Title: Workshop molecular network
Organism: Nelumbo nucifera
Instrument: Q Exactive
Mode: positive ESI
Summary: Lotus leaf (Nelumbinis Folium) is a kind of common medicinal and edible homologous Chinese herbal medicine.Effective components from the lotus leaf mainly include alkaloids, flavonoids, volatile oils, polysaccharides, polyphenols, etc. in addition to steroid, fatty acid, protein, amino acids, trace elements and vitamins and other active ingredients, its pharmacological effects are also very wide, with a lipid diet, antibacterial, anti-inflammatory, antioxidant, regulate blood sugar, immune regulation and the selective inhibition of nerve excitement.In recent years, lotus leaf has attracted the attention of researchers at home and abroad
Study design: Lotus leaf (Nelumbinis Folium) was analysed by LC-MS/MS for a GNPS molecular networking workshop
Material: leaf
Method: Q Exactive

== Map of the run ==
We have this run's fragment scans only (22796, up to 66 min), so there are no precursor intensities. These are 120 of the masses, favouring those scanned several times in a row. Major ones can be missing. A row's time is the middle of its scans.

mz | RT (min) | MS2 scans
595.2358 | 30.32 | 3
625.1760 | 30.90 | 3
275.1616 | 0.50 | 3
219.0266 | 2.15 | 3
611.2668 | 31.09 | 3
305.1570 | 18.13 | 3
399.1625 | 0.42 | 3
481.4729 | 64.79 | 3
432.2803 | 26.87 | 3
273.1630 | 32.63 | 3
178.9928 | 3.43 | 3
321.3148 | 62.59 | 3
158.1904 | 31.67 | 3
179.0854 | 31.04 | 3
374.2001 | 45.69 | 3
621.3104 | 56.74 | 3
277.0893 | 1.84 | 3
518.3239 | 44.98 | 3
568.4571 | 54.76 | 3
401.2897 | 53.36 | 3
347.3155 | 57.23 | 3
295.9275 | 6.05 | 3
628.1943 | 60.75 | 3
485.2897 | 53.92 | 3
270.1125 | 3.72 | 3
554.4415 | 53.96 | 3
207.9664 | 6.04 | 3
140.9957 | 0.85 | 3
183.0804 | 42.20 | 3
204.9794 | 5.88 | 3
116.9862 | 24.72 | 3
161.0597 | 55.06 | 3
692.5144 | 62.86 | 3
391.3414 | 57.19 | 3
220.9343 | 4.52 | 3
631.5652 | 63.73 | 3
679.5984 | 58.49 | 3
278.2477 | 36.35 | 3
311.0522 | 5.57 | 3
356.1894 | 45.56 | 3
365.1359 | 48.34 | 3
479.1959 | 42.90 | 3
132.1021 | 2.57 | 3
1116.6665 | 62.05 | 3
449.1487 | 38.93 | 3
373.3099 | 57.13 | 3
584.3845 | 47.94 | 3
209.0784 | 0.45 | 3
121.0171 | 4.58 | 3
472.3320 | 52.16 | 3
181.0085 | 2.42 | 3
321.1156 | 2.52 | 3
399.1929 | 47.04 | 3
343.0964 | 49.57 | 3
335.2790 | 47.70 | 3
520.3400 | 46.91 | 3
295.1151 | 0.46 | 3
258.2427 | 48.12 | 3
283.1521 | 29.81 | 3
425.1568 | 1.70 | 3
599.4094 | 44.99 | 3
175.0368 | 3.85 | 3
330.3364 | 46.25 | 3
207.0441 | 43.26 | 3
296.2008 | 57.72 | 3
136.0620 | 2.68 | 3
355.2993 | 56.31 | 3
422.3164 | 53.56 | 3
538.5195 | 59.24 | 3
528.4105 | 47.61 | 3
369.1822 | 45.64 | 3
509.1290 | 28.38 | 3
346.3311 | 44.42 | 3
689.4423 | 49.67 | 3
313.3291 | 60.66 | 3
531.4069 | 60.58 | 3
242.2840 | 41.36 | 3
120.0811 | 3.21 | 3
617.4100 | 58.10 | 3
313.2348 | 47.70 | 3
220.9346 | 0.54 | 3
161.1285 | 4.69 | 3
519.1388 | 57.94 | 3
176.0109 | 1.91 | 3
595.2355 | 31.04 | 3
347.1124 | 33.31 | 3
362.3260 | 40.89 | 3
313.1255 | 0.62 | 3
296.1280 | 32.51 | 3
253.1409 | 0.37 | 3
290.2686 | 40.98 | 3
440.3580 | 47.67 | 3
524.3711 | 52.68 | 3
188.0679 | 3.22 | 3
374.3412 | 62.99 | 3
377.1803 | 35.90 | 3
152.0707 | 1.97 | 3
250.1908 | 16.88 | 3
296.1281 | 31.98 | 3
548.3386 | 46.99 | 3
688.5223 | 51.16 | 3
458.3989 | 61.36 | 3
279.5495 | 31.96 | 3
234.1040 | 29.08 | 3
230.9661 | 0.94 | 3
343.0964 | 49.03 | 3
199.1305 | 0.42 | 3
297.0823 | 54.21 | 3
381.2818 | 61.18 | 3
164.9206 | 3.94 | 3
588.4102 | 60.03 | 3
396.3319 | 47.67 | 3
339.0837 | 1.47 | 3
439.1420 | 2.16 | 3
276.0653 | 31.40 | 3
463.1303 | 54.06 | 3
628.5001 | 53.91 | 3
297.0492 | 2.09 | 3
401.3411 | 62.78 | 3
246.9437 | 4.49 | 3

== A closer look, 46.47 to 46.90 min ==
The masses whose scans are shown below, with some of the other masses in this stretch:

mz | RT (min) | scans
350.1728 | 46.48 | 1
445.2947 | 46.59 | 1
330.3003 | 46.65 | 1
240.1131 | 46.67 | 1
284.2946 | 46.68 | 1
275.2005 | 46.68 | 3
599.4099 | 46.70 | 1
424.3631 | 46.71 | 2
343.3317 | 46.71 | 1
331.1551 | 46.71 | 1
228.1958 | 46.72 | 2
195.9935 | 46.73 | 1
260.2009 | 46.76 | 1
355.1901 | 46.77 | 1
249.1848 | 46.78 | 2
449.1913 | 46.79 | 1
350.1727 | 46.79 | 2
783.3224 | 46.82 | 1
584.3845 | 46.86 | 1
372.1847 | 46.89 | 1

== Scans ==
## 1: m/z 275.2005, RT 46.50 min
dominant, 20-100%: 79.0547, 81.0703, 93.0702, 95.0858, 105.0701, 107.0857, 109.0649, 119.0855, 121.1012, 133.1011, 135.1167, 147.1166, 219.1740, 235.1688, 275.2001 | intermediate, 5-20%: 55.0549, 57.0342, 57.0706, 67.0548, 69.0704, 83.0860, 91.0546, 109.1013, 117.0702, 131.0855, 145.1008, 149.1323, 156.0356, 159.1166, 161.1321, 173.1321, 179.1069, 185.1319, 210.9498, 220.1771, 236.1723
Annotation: Ion formula C18H27O2+; adduct and structure open. (p = 1.00). Likely class: Fatty Acyls.
Annotated peaks: 275.2001 precursor; 235.1688 C15H23O2+ (loss of C3H4); 219.1740 C15H23O+ (loss of C3H4O); 185.1319 C14H17+ (loss of C4H10O2); 179.1069 C11H15O2+ (loss of C7H12); 173.1321 C13H17+ (loss of C5H10O2); 161.1321 C12H17+ (loss of C6H10O2); 159.1166 C12H15+ (loss of C6H12O2); 149.1323 C11H17+ (loss of C7H10O2); 147.1166 C11H15+ (loss of C7H12O2); 145.1008 C11H13+ (loss of C7H14O2); 135.1167 C10H15+ (loss of C8H12O2); 133.1011 C10H13+ (loss of C8H14O2); 131.0855 C10H11+ (loss of C8H16O2); 121.1012 C9H13+ (loss of C9H14O2); 119.0855 C9H11+ (loss of C9H16O2); 117.0702 C9H9+ (loss of C9H18O2); 109.1013 C8H13+ (loss of C10H14O2); 109.0649 C7H9O+ (loss of C11H18O); 107.0857 C8H11+ (loss of C10H16O2); 105.0701 C8H9+ (loss of C10H18O2); 95.0858 C7H11+ (loss of C11H16O2); 93.0702 C7H9+ (loss of C11H18O2); 91.0546 C7H7+ (loss of C11H20O2); 83.0860 C6H11+ (loss of C12H16O2); 81.0703 C6H9+ (loss of C12H18O2); 79.0547 C6H7+ (loss of C12H20O2); 69.0704 C5H9+; 67.0548 C5H7+; 57.0706 C4H9+; 57.0342 C3H5O+; 55.0549 C4H7+

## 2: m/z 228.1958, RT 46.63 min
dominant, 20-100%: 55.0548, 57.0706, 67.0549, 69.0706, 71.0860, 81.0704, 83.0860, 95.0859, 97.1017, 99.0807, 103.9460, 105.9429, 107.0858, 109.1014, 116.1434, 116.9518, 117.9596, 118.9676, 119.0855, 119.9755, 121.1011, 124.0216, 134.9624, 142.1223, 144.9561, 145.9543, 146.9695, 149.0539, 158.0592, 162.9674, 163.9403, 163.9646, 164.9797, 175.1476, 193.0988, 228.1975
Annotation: Ion formula C13H26NO2+; adduct and structure open. (p = 0.94).
Annotated peaks: 228.1975 precursor; 175.1476 C13H19+ (loss of 2 H2O + NH3); 121.1011 C9H13+; 119.0855 C9H11+; 109.1014 C8H13+ (loss of C5H13NO2); 107.0858 C8H11+; 99.0807 C6H11O+ (loss of C7H15NO); 97.1017 C7H13+ (loss of C6H13NO2); 95.0859 C7H11+ (loss of C6H15NO2); 83.0860 C6H11+ (loss of C7H15NO2); 81.0704 C6H9+ (loss of C7H17NO2); 71.0860 C5H11+ (loss of C8H15NO2); 69.0706 C5H9+ (loss of C8H17NO2); 67.0549 C5H7+ (loss of C8H19NO2); 57.0706 C4H9+ (loss of C9H17NO2); 55.0548 C4H7+ (loss of C9H19NO2)

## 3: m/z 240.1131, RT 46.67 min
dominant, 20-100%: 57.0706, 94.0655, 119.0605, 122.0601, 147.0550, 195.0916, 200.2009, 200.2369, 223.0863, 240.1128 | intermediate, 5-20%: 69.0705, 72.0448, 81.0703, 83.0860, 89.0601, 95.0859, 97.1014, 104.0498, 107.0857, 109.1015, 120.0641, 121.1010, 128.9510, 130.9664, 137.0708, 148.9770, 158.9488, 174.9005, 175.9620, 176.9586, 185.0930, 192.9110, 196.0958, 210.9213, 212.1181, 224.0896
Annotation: C14H14N3O+; most likely C14H13N3O as [M+H]+. No structure assigned. (p = 0.95).
Annotated peaks: 240.1128 precursor; 223.0863 C14H11N2O+ (loss of NH3); 212.1181 C13H14N3+ (loss of CO); 195.0916 C13H11N2+ (loss of CH3NO); 147.0550 C8H7N2O+ (loss of C6H7N); 137.0708 C7H9N2O+ (loss of C7H5N); 122.0601 C7H8NO+ (loss of C7H6N2); 119.0605 C7H7N2+ (loss of C7H7NO); 107.0857 C8H11+ (loss of C6H3N3O); 104.0498 C7H6N+ (loss of C7H8N2O); 94.0655 C6H8N+ (loss of C8H6N2O); 81.0703 C6H9+ (loss of C8H5N3O); 72.0448 C3H6NO+ (loss of C11H8N2); 69.0705 C5H9+ (loss of C9H5N3O); 57.0706 C4H9+ (loss of C10H5N3O)

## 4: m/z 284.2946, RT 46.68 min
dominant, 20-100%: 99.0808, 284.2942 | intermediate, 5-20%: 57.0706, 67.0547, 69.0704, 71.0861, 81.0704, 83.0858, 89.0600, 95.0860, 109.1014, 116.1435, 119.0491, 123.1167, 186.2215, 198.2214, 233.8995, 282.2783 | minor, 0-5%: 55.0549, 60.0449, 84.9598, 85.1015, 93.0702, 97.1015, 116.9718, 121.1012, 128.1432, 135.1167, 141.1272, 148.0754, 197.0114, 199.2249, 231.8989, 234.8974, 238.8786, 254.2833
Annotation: C18H38NO+; most likely C18H37NO as [M+H]+. No structure assigned. (p = 0.91).
Annotated peaks: 284.2942 precursor; 198.2214 C13H28N+ (loss of C5H10O); 186.2215 C12H28N+ (loss of C6H10O); 141.1272 C9H17O+ (loss of C9H21N); 135.1167 C10H15+; 128.1432 C8H18N+ (loss of C10H20O); 123.1167 C9H15+; 121.1012 C9H13+; 116.1435 C7H18N+ (loss of C11H20O); 109.1014 C8H13+; 99.0808 C6H11O+ (loss of C12H27N); 97.1015 C7H13+ (loss of C11H25NO); 95.0860 C7H11+; 93.0702 C7H9+; 85.1015 C6H13+ (loss of C12H25NO); 83.0858 C6H11+; 81.0704 C6H9+; 71.0861 C5H11+; 69.0704 C5H9+; 67.0547 C5H7+; 60.0449 C2H6NO+; 57.0706 C4H9+; 55.0549 C4H7+

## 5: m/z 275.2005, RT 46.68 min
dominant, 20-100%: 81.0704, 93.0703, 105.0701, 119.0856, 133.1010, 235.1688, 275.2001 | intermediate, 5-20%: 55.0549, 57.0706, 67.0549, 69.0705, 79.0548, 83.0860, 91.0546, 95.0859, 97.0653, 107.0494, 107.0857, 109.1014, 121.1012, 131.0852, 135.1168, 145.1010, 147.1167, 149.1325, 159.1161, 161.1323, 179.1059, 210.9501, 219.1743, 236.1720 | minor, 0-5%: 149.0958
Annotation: Ion formula C18H27O2+; adduct and structure open. (p = 1.00). Likely class: Fatty Acyls.
Annotated peaks: 275.2001 precursor; 235.1688 C15H23O2+ (loss of C3H4); 219.1743 C15H23O+ (loss of C3H4O); 179.1059 C11H15O2+ (loss of C7H12); 161.1323 C12H17+ (loss of C6H10O2); 159.1161 C12H15+ (loss of C6H12O2); 149.1325 C11H17+ (loss of C7H10O2); 149.0958 C10H13O+ (loss of C8H14O); 147.1167 C11H15+ (loss of C7H12O2); 145.1010 C11H13+ (loss of C7H14O2); 135.1168 C10H15+ (loss of C8H12O2); 133.1010 C10H13+ (loss of C8H14O2); 131.0852 C10H11+ (loss of C8H16O2); 121.1012 C9H13+ (loss of C9H14O2); 119.0856 C9H11+ (loss of C9H16O2); 109.1014 C8H13+ (loss of C10H14O2); 107.0857 C8H11+ (loss of C10H16O2); 107.0494 C7H7O+ (loss of C11H20O); 105.0701 C8H9+ (loss of C10H18O2); 97.0653 C6H9O+ (loss of C12H18O); 95.0859 C7H11+ (loss of C11H16O2); 93.0703 C7H9+ (loss of C11H18O2); 91.0546 C7H7+ (loss of C11H20O2); 83.0860 C6H11+ (loss of C12H16O2); 81.0704 C6H9+ (loss of C12H18O2); 79.0548 C6H7+ (loss of C12H20O2); 69.0705 C5H9+; 67.0549 C5H7+; 57.0706 C4H9+; 55.0549 C4H7+

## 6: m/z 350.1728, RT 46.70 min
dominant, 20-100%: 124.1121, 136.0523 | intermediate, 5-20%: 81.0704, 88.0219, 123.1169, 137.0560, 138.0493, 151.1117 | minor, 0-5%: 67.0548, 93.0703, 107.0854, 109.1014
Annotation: Low-mass fragments fit 151.1117 C10H15O+, 124.1121 C8H14N+, 123.1169 C9H15+, 81.0704 C6H9+. Formula: undetermined. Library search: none.

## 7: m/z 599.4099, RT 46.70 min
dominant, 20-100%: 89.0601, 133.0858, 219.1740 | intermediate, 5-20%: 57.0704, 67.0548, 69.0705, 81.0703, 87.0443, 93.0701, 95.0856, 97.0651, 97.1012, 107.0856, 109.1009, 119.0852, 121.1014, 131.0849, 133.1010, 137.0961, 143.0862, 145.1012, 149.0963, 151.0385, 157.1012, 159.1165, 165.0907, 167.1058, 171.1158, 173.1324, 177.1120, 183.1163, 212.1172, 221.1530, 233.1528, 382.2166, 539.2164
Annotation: Best ion formula, uncertain: C40H55O4+. This spectrum alone may not be enough to confirm it. (p = 0.63).
Annotated peaks: 221.1530 C14H21O2+; 219.1740 C15H23O+; 183.1163 C14H15+; 173.1324 C13H17+; 165.0907 C10H13O2+; 159.1165 C12H15+; 157.1012 C12H13+; 151.0385 C8H7O3+; 149.0963 C10H13O+; 145.1012 C11H13+; 143.0862 C11H11+; 137.0961 C9H13O+; 133.1010 C10H13+; 131.0849 C10H11+; 121.1014 C9H13+; 119.0852 C9H11+; 109.1009 C8H13+; 107.0856 C8H11+; 97.1012 C7H13+; 97.0651 C6H9O+; 95.0856 C7H11+; 93.0701 C7H9+; 87.0443 C4H7O2+; 81.0703 C6H9+; 69.0705 C5H9+; 67.0548 C5H7+; 57.0704 C4H9+

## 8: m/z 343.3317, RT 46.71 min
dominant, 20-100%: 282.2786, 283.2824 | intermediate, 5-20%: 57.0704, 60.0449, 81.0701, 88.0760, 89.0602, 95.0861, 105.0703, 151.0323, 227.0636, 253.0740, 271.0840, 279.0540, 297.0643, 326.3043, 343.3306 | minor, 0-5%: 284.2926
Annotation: C20H43N2O2+; most likely C20H42N2O2 as [M+H]+. No structure assigned. (p = 0.83).
Annotated peaks: 343.3306 precursor; 282.2786 C18H36NO+ (loss of C2H7NO); 105.0703 C8H9+; 95.0861 C7H11+; 88.0760 C4H10NO+; 81.0701 C6H9+; 60.0449 C2H6NO+; 57.0704 C4H9+

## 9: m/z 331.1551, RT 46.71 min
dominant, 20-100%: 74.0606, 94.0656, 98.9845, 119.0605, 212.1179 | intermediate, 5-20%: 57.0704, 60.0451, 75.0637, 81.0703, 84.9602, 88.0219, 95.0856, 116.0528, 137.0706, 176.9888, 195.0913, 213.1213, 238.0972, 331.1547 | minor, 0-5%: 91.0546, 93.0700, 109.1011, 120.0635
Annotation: Best ion formula, uncertain: C20H19N4O+. (p = 0.69). Likely class: Benzene and substituted derivatives.
Annotated peaks: 331.1547 precursor; 238.0972 C14H12N3O+ (loss of C6H7N); 212.1179 C13H14N3+ (loss of C7H5NO); 195.0913 C13H11N2+ (loss of C7H8N2O); 137.0706 C7H9N2O+ (loss of C13H10N2); 119.0605 C7H7N2+; 109.1011 C8H13+; 95.0856 C7H11+; 94.0656 C6H8N+; 93.0700 C7H9+; 91.0546 C7H7+; 81.0703 C6H9+; 74.0606 C3H8NO+; 60.0451 C2H6NO+; 57.0704 C4H9+
Ranked candidates for C20H18N4O [M+H]+: 0.33 1-(N,N'-diphenylcarbamimidoyl)-3-phenylurea, O=C(NC(=Nc1ccccc1)Nc1ccccc1)Nc1ccccc1; 0.67 something else

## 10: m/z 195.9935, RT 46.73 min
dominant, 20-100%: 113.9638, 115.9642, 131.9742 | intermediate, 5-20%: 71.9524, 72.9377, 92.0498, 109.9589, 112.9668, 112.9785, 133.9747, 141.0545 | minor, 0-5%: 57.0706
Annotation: Reads as inorganic or metal-containing ion. (p = 0.80)

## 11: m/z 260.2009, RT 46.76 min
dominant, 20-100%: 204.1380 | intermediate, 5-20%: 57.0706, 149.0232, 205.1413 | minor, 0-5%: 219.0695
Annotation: C17H26NO+; most likely C17H25NO as [M+H]+. No structure assigned. (p = 0.81).
Annotated peaks: 204.1380 C13H18NO+ (loss of C4H8); 57.0706 C4H9+

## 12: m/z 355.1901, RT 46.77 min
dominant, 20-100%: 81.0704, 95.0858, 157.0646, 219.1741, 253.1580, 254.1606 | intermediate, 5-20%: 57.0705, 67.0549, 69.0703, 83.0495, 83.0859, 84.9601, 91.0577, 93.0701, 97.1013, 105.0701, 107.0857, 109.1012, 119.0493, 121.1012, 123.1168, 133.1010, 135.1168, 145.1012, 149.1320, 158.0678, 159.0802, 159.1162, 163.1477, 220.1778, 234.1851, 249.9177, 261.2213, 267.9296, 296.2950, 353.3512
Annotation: C22H27O4+; most likely C22H26O4 as [M+H]+. No structure assigned. (p = 0.94). Likely class: Steroids and steroid derivatives.
Annotated peaks: 253.1580 C18H21O+ (loss of C4H6O3); 219.1741 C15H23O+ (loss of C7H4O3); 163.1477 C12H19+ (loss of C10H8O4); 159.1162 C12H15+ (loss of C10H12O4); 159.0802 C11H11O+ (loss of C11H16O3); 157.0646 C11H9O+ (loss of C11H18O3); 149.1320 C11H17+; 145.1012 C11H13+; 135.1168 C10H15+; 133.1010 C10H13+; 123.1168 C9H15+; 121.1012 C9H13+; 119.0493 C8H7O+; 109.1012 C8H13+; 107.0857 C8H11+; 105.0701 C8H9+; 97.1013 C7H13+; 95.0858 C7H11+; 93.0701 C7H9+; 83.0859 C6H11+; 83.0495 C5H7O+; 81.0704 C6H9+; 69.0703 C5H9+; 67.0549 C5H7+; 57.0705 C4H9+
Ranked candidates for C22H26O4 [M+H]+: 0.13 CC(=O)Oc1ccc2c(c1)C=CC1C2CCC2(C)C(OC(C)=O)CCC12 (in silico); 0.87 something else

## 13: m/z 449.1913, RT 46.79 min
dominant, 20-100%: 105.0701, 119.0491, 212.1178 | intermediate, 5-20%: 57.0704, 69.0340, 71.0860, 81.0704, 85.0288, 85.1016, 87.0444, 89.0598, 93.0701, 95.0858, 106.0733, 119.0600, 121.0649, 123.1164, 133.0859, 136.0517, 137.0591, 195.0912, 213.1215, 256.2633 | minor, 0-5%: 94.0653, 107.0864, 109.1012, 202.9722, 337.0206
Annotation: Low-mass fragments fit 133.0859 C6H13O3+, 121.0649 C8H9O+, 105.0701 C8H9+, 95.0858 C7H11+, 93.0701 C7H9+, 89.0598 C4H9O2+, 87.0444 C4H7O2+, 85.1016 C6H13+, 85.0288 C4H5O2+, 81.0704 C6H9+, 71.0860 C5H11+, 69.0340 C4H5O+, 57.0704 C4H9+. Formula: undetermined. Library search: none.

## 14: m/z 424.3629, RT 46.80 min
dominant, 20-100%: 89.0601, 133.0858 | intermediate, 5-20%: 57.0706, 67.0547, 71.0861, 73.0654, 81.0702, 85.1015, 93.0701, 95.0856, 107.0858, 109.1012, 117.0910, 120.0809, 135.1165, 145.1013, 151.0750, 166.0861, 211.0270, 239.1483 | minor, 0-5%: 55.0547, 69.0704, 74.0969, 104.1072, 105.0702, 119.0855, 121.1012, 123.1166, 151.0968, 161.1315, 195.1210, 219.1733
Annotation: Tentatively Laureth-5, CCCCCCCCCCCCOCCOCCOCCOCCOCCO or a related isomer (C22H46O6, [M+NH4]+). (p = 0.70). Likely class: Organooxygen compounds.
Annotated peaks: 239.1483 C10H23O6+ (loss of C12H27N); 151.0968 C6H15O4+; 151.0750 C9H11O2+; 145.1013 C11H13+; 135.1165 C10H15+; 123.1166 C9H15+; 121.1012 C9H13+; 119.0855 C9H11+; 117.0910 C6H13O2+; 109.1012 C8H13+; 107.0858 C8H11+; 105.0702 C8H9+; 95.0856 C7H11+; 93.0701 C7H9+; 85.1015 C6H13+; 81.0702 C6H9+; 73.0654 C4H9O+; 71.0861 C5H11+; 69.0704 C5H9+; 67.0547 C5H7+; 57.0706 C4H9+; 55.0547 C4H7+
Ranked candidates for C22H46O6 [M+NH4]+: 0.43 Laureth-5, CCCCCCCCCCCCOCCOCCOCCOCCOCCO; 0.05 CCCCCCCCCCCCC(O)COCCOCCOCCOCCO; 0.05 CCCCCCCCC(CC)COCCOCCOCCOCCOCCO; 0.47 something else

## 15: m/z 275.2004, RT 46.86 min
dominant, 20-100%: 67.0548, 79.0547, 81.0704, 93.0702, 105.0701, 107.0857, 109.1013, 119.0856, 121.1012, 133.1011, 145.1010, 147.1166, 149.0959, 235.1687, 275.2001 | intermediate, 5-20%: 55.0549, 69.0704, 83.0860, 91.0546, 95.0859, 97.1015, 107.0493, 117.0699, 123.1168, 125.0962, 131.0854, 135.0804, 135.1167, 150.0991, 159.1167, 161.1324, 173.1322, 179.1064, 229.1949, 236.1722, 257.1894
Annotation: Ion formula C18H27O2+; adduct and structure open. (p = 1.00).
Annotated peaks: 275.2001 precursor; 257.1894 C18H25O+ (loss of H2O); 235.1687 C15H23O2+ (loss of C3H4); 229.1949 C17H25+ (loss of CH2O2); 179.1064 C11H15O2+ (loss of C7H12); 173.1322 C13H17+ (loss of C5H10O2); 161.1324 C12H17+ (loss of C6H10O2); 159.1167 C12H15+ (loss of C6H12O2); 149.0959 C10H13O+ (loss of C8H14O); 147.1166 C11H15+ (loss of C7H12O2); 145.1010 C11H13+ (loss of C7H14O2); 135.1167 C10H15+ (loss of C8H12O2); 135.0804 C9H11O+ (loss of C9H16O); 133.1011 C10H13+ (loss of C8H14O2); 131.0854 C10H11+ (loss of C8H16O2); 125.0962 C8H13O+ (loss of C10H14O); 123.1168 C9H15+ (loss of C9H12O2); 121.1012 C9H13+ (loss of C9H14O2); 119.0856 C9H11+ (loss of C9H16O2); 117.0699 C9H9+ (loss of C9H18O2); 109.1013 C8H13+ (loss of C10H14O2); 107.0857 C8H11+ (loss of C10H16O2); 107.0493 C7H7O+ (loss of C11H20O); 105.0701 C8H9+ (loss of C10H18O2); 97.1015 C7H13+ (loss of C11H14O2); 95.0859 C7H11+ (loss of C11H16O2); 93.0702 C7H9+ (loss of C11H18O2); 91.0546 C7H7+ (loss of C11H20O2); 83.0860 C6H11+ (loss of C12H16O2); 81.0704 C6H9+ (loss of C12H18O2); 79.0547 C6H7+ (loss of C12H20O2); 69.0704 C5H9+; 67.0548 C5H7+; 55.0549 C4H7+

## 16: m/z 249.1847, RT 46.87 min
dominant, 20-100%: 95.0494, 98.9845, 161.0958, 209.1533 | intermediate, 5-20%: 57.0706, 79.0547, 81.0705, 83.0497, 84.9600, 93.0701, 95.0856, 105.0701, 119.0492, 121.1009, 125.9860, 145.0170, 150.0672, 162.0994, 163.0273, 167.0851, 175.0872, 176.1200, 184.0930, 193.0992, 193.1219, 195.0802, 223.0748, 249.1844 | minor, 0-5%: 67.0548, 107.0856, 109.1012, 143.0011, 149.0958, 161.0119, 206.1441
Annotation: C16H25O2+; most likely C16H24O2 as [M+H]+. No structure assigned. (p = 0.76).
Annotated peaks: 249.1844 precursor; 209.1533 C13H21O2+ (loss of C3H4); 193.1219 C12H17O2+ (loss of C4H8); 161.0958 C11H13O+ (loss of C5H12O); 149.0958 C10H13O+ (loss of C6H12O); 121.1009 C9H13+ (loss of C7H12O2); 119.0492 C8H7O+ (loss of C8H18O); 109.1012 C8H13+ (loss of C8H12O2); 107.0856 C8H11+ (loss of C8H14O2); 105.0701 C8H9+ (loss of C8H16O2); 95.0856 C7H11+ (loss of C9H14O2); 95.0494 C6H7O+ (loss of C10H18O); 93.0701 C7H9+ (loss of C9H16O2); 83.0497 C5H7O+ (loss of C11H18O); 81.0705 C6H9+ (loss of C10H16O2); 79.0547 C6H7+ (loss of C10H18O2); 67.0548 C5H7+ (loss of C11H18O2); 57.0706 C4H9+ (loss of C12H16O2)

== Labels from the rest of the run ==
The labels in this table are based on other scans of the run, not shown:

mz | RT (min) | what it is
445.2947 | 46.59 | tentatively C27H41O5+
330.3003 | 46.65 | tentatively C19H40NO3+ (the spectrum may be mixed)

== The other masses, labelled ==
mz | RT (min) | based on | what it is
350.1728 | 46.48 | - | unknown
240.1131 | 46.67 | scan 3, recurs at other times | probably C14H13N3O [M+H]+ (perhaps background, or a peak's tail)
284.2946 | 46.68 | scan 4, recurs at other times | probably C18H37NO [M+H]+ (perhaps background, or a peak's tail)
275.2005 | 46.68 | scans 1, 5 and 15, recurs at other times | C18H27O2+ (perhaps background, or a peak's tail)
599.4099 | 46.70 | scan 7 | tentatively C40H55O4+
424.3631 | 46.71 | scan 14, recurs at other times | tentatively Laureth-5 or an isomer, C22H46O6 [M+NH4]+, usually a lab contaminant (perhaps background, or a peak's tail)
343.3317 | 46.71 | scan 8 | probably C20H42N2O2 [M+H]+
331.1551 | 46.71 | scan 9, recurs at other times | tentatively C20H19N4O+ (perhaps background, or a peak's tail)
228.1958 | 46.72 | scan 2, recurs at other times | C13H26NO2+ (perhaps background, or a peak's tail)
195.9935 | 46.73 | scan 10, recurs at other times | probably an inorganic or metal-containing ion (perhaps background, or a peak's tail)
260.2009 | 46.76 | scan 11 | probably C17H25NO [M+H]+
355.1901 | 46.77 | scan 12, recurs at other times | probably C22H26O4 [M+H]+ (perhaps background, or a peak's tail)
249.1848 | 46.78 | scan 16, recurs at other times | probably C16H24O2 [M+H]+ (perhaps background, or a peak's tail)
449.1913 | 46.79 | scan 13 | unknown
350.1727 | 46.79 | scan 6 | unknown
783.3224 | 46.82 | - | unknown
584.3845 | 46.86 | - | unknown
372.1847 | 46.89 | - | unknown